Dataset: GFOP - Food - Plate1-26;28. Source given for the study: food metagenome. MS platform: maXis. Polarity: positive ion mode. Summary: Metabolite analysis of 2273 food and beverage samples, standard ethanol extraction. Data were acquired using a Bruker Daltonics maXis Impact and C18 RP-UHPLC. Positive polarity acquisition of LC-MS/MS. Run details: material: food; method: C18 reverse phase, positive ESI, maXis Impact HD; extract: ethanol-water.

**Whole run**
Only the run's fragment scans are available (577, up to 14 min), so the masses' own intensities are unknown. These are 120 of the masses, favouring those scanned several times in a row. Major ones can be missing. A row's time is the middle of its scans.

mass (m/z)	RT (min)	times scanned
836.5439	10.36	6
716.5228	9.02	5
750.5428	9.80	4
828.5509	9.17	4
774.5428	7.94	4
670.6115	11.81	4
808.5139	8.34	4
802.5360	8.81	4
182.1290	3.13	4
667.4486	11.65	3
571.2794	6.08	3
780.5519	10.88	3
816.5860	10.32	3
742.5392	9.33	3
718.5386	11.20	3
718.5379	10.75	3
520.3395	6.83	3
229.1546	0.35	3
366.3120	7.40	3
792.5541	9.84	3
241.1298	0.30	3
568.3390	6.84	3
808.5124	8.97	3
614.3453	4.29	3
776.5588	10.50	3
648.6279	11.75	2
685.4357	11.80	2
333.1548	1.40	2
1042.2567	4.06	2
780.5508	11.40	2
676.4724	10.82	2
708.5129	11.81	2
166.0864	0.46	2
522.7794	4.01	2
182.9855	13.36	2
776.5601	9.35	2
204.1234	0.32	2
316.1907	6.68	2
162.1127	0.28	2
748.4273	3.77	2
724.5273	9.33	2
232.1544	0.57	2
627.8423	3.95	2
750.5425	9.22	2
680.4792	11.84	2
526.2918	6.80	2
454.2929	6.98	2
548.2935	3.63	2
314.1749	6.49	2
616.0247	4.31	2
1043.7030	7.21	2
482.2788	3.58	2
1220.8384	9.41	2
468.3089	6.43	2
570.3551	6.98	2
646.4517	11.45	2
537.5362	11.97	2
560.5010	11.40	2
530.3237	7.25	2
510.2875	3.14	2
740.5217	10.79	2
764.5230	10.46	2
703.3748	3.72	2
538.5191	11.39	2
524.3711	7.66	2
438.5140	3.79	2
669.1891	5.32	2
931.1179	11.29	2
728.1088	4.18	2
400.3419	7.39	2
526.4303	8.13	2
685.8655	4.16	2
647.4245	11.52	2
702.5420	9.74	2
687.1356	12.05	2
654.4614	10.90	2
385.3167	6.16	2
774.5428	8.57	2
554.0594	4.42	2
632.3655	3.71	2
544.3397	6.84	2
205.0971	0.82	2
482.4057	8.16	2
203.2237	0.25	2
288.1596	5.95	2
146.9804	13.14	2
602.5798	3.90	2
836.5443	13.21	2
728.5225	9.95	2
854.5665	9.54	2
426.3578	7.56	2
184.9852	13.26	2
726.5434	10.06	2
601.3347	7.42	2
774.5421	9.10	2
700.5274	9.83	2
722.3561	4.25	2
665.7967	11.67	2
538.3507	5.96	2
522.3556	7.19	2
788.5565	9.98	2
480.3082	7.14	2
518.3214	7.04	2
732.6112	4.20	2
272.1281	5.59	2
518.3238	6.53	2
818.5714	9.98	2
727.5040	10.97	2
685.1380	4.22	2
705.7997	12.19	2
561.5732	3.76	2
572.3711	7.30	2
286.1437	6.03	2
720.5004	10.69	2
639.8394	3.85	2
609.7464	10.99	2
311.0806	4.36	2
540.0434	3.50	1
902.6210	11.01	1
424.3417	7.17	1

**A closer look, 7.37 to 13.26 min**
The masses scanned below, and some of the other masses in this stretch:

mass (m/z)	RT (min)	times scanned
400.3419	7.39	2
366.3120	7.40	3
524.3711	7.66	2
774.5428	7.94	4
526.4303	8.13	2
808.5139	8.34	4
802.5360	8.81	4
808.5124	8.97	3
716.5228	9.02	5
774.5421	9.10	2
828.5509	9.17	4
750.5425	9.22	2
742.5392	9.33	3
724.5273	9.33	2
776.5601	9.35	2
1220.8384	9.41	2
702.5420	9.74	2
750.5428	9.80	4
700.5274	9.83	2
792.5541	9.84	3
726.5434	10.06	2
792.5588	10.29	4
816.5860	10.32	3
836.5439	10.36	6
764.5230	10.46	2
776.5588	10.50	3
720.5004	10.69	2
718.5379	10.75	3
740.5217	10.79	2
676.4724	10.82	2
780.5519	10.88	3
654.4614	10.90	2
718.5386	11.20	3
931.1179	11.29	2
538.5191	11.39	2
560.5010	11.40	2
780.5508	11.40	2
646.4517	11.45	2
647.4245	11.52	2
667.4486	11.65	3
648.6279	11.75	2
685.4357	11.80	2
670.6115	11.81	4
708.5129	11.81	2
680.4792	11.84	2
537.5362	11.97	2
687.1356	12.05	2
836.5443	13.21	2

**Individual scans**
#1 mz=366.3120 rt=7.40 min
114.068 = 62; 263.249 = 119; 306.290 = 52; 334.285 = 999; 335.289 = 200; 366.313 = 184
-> C21H40N3O2+; most likely C21H39N3O2 as [M+H]+. No structure assigned.
Assigned peaks:
- 366.313 = C21H40N3O2+ precursor
- 334.285 = C20H36N3O+
- 306.290 = C19H36N3+

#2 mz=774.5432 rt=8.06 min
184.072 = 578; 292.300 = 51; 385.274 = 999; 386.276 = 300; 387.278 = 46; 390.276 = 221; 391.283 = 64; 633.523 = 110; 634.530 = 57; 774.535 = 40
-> Ion formula C45H77NO7P+; adduct and structure open. Class: Glycerophospholipids.
Assigned peaks:
- 774.535 = C45H77NO7P+ precursor
- 633.523 = C43H69O3+
- 391.283 = C24H39O4+
- 390.276 = C20H41NO4P+
- 385.274 = C25H37O3+
- 292.300 = C20H38N+

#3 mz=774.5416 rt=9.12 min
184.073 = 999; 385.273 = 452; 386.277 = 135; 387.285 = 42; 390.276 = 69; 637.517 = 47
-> Ion formula C45H77NO7P+; adduct and structure open. Class: Glycerophospholipids.
Assigned peaks:
- 390.276 = C20H41NO4P+
- 385.273 = C25H37O3+
- 184.073 = C5H15NO4P+

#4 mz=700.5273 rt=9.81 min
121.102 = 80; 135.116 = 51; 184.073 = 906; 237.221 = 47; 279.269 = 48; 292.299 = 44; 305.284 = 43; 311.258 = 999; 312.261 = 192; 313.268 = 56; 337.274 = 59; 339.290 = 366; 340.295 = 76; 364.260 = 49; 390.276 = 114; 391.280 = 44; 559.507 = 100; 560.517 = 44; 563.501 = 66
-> Ion formula C39H75NO7P+; adduct and structure open. Class: Glycerophospholipids.
Assigned peaks:
- 560.517 = C33H71NO3P+
- 559.507 = C37H67O3+
- 390.276 = C20H41NO4P+
- 364.260 = C18H39NO4P+
- 339.290 = C21H39O3+
- 337.274 = C21H37O3+
- 311.258 = C19H35O3+
- 305.284 = C21H37O+
- 292.299 = C20H38N+
- 279.269 = C19H35O+
- 237.221 = C16H29O+
- 184.073 = C5H15NO4P+
- 135.116 = C10H15+
- 121.102 = C9H13+

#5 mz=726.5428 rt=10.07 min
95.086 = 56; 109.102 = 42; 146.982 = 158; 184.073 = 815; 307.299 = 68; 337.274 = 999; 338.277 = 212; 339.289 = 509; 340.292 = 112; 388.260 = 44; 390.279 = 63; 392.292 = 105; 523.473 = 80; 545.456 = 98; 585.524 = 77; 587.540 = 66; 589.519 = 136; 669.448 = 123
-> Ion formula C41H77NO7P+; adduct and structure open. Class: Glycerophospholipids.
Assigned peaks:
- 589.519 = C38H69O4+
- 587.540 = C39H71O3+
- 585.524 = C39H69O3+
- 545.456 = C35H61O4+
- 523.473 = C33H63O4+
- 392.292 = C20H43NO4P+
- 390.279 = C27H36NO+
- 388.260 = C20H39NO4P+
- 339.289 = C21H39O3+
- 337.274 = C21H37O3+
- 307.299 = C21H39O+
- 184.073 = C5H15NO4P+
- 109.102 = C8H13+
- 95.086 = C7H11+

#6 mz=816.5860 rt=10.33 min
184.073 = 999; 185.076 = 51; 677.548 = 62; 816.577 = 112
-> Level 3: PC O-40:8 | C48H82NO7P | [M+H]+. Only the total of carbons and double bonds is known.
Assigned peaks:
- 184.073 = C5H15NO4P+

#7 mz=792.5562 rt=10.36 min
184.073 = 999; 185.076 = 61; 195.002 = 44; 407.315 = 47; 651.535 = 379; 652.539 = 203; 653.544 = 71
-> Ion formula C45H79NO8P+; adduct and structure open. Class: Glycerophospholipids.
Assigned peaks:
- 651.535 = C43H71O4+
- 407.315 = C25H43O4+
- 184.073 = C5H15NO4P+

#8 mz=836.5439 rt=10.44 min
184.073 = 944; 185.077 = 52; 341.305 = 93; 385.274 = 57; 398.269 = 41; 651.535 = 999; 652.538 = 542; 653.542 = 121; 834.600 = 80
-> Lipid: PS 40:6 (C46H78NO10P, [M+H]+).
Assigned peaks:
- 398.269 = C25H36NO3+
- 385.274 = C25H37O3+
- 341.305 = C21H41O3+

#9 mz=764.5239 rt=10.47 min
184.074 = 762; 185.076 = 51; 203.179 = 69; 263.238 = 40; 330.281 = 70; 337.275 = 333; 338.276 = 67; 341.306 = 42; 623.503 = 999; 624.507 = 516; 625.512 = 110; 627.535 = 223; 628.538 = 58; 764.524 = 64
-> Ion formula C43H75NO8P+; adduct and structure open. Class: Glycerophospholipids.
Assigned peaks:
- 764.524 = C43H75NO8P+ precursor
- 627.535 = C41H71O4+
- 623.503 = C41H67O4+
- 341.306 = C21H41O3+
- 337.275 = C21H37O3+
- 330.281 = C22H36NO+
- 263.238 = C18H31O+
- 203.179 = C15H23+
- 184.074 = C5H15NO4P+

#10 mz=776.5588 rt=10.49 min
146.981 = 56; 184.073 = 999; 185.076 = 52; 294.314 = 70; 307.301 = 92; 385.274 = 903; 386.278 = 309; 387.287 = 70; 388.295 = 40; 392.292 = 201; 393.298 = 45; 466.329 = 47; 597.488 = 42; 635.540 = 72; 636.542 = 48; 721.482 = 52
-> Ion formula C45H79NO7P+; adduct and structure open. Class: Glycerophospholipids.
Assigned peaks:
- 635.540 = C43H71O3+
- 466.329 = C23H49NO6P+
- 392.292 = C20H43NO4P+
- 385.274 = C25H37O3+
- 184.073 = C5H15NO4P+

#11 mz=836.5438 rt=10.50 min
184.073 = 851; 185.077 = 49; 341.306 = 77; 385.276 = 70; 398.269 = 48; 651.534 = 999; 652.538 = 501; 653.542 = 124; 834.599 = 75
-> [M+H]+ of PS 40:6, C46H78NO10P (rule-based lipid annotation).
Assigned peaks:
- 398.269 = C25H36NO3+
- 341.306 = C21H41O3+

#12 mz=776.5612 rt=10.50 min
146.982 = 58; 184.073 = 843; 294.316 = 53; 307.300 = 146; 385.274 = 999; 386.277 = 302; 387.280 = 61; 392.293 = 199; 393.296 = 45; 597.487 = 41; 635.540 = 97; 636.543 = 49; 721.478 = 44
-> Ion formula C45H79NO7P+; adduct and structure open. Class: Glycerophospholipids.
Assigned peaks:
- 635.540 = C43H71O3+
- 392.293 = C20H43NO4P+
- 385.274 = C25H37O3+
- 307.300 = C21H39O+
- 294.316 = C20H40N+
- 184.073 = C5H15NO4P+

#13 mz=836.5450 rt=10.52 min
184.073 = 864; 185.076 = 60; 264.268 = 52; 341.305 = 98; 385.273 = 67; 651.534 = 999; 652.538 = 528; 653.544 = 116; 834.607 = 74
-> Lipid: PS 40:6 (C46H78NO10P, [M+H]+). Only the total of carbons and double bonds is known.
Assigned peaks:
- 385.273 = C25H37O3+
- 341.305 = C21H41O3+
- 264.268 = C18H34N+

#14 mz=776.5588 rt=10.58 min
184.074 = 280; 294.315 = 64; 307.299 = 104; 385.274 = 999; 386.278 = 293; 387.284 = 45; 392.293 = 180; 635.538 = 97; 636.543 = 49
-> Ion formula C45H79NO7P+; adduct and structure open. Class: Glycerophospholipids.
Assigned peaks:
- 392.293 = C20H43NO4P+
- 385.274 = C25H37O3+
- 307.299 = C21H39O+
- 294.315 = C20H40N+
- 184.074 = C5H15NO4P+

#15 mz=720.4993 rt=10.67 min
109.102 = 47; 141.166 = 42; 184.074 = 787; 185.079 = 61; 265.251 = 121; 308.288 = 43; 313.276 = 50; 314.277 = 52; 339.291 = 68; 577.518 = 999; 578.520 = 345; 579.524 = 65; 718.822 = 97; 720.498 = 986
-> Formula only (level 4): ion C41H71NO7P+; adduct uncertain.
Assigned peaks:
- 720.498 = C41H71NO7P+ precursor
- 577.518 = C37H69O4+
- 184.074 = C5H15NO4P+
- 109.102 = C8H13+

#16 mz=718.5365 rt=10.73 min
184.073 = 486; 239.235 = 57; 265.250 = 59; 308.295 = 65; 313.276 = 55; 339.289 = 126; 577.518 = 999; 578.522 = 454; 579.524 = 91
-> Ion formula C39H77NO8P+; adduct and structure open. Class: Glycerophospholipids.
Assigned peaks:
- 577.518 = C37H69O4+
- 339.289 = C21H39O3+
- 308.295 = C20H38NO+
- 184.073 = C5H15NO4P+

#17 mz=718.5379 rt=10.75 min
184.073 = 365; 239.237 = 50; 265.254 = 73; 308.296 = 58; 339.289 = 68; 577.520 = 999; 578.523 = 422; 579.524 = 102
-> Ion formula C39H77NO8P+; adduct and structure open. Class: Glycerophospholipids.
Assigned peaks:
- 577.520 = C37H69O4+
- 339.289 = C21H39O3+
- 308.296 = C20H38NO+
- 239.237 = C16H31O+
- 184.073 = C5H15NO4P+

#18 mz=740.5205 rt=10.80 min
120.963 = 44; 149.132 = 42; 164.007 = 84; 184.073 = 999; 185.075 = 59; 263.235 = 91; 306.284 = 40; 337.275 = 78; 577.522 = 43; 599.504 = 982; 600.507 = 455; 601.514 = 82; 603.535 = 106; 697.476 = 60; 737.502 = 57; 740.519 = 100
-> Ion formula C41H75NO8P+; adduct and structure open. Class: Glycerophospholipids.
Assigned peaks:
- 740.519 = C41H75NO8P+ precursor
- 603.535 = C39H71O4+
- 599.504 = C39H67O4+
- 337.275 = C21H37O3+
- 184.073 = C5H15NO4P+
- 149.132 = C11H17+

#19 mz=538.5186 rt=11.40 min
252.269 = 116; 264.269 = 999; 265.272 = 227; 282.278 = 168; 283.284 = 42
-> Level 3: Cer 18:1;O2/16:0 | C34H67NO3 | [M+H]+. Double-bond positions are not determined.
Assigned peaks:
- 282.278 = C18H36NO+
- 264.269 = C18H34N+
- 252.269 = C17H34N+

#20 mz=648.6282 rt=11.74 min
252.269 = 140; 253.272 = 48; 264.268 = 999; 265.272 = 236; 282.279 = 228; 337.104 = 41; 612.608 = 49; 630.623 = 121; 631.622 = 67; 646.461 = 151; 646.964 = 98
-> [M+H]+ of Cer 18:1;O2/24:1, C42H81NO3 (rule-based lipid annotation).
Assigned peaks:
- 612.608 = C42H78NO+
- 282.279 = C18H36NO+
- 264.268 = C18H34N+
- 252.269 = C17H34N+

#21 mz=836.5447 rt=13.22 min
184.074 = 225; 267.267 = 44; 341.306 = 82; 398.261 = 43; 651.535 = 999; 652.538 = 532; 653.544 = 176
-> PS 40:6, C46H78NO10P, [M+H]+; phosphatidylserine by its class-specific fragments.
Assigned peaks:
- 651.535 = C43H71O4+
- 341.306 = C21H41O3+
- 267.267 = C18H35O+

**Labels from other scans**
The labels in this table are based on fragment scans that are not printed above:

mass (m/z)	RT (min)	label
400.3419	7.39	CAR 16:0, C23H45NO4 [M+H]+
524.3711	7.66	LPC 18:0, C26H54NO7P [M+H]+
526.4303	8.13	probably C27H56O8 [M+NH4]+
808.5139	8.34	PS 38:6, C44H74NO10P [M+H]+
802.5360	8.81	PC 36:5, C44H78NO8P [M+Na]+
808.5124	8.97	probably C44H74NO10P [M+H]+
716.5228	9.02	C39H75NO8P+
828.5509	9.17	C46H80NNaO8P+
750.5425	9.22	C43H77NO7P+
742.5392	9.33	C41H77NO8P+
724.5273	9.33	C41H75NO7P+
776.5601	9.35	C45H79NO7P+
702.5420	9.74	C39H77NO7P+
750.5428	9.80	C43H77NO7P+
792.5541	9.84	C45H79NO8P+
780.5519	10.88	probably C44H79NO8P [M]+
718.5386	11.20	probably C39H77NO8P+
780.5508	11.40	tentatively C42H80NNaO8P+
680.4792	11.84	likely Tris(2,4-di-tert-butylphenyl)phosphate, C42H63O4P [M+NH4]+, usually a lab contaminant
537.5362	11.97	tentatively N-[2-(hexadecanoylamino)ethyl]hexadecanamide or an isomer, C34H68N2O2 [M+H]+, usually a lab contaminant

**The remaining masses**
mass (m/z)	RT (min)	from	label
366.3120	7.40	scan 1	probably C21H39N3O2 [M+H]+
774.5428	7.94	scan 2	C45H77NO7P+
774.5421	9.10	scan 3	C45H77NO7P+
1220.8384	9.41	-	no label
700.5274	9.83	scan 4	C39H75NO7P+
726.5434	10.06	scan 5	C41H77NO7P+
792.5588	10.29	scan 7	C45H79NO8P+
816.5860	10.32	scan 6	PC O-40:8, C48H82NO7P [M+H]+
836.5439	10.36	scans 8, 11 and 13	PS 40:6, C46H78NO10P [M+H]+
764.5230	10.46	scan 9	C43H75NO8P+
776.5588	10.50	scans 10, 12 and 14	C45H79NO7P+
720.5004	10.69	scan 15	C41H71NO7P+
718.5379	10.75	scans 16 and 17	C39H77NO8P+
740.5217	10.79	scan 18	C41H75NO8P+
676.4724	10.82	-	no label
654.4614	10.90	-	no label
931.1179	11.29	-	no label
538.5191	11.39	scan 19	Cer 18:1;O2/16:0, C34H67NO3 [M+H]+
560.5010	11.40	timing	probably [M+Na]+ of the molecule that gives 538.5191 (Cer 18:1;O2/16:0)
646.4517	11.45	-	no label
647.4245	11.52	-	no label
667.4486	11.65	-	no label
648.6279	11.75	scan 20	Cer 18:1;O2/24:1, C42H81NO3 [M+H]+
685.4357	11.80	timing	probably [M+Na]+ of the molecule that gives 680.4792 (likely Tris(2,4-di-tert-butylphenyl)phosphate), usually a lab contaminant
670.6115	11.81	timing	probably [M+Na]+ of the molecule that gives 648.6279 (Cer 18:1;O2/24:1)
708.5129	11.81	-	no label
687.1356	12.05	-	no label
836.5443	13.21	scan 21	PS 40:6, C46H78NO10P [M+H]+

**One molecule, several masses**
- At 11.39 min, 2 masses probably come from one molecule, Cer 18:1;O2/16:0 (C34H67NO3): 538.5191 [M+H]+ and 560.5010 [M+Na]+.
- At 11.75 min, 2 masses probably come from one molecule, Cer 18:1;O2/24:1 (C42H81NO3): 648.6279 [M+H]+ and 670.6115 [M+Na]+.
- At 11.84 min, 2 masses probably come from one molecule, likely Tris(2,4-di-tert-butylphenyl)phosphate (C42H63O4P), usually a lab contaminant: 680.4792 [M+NH4]+ and 685.4357 [M+Na]+.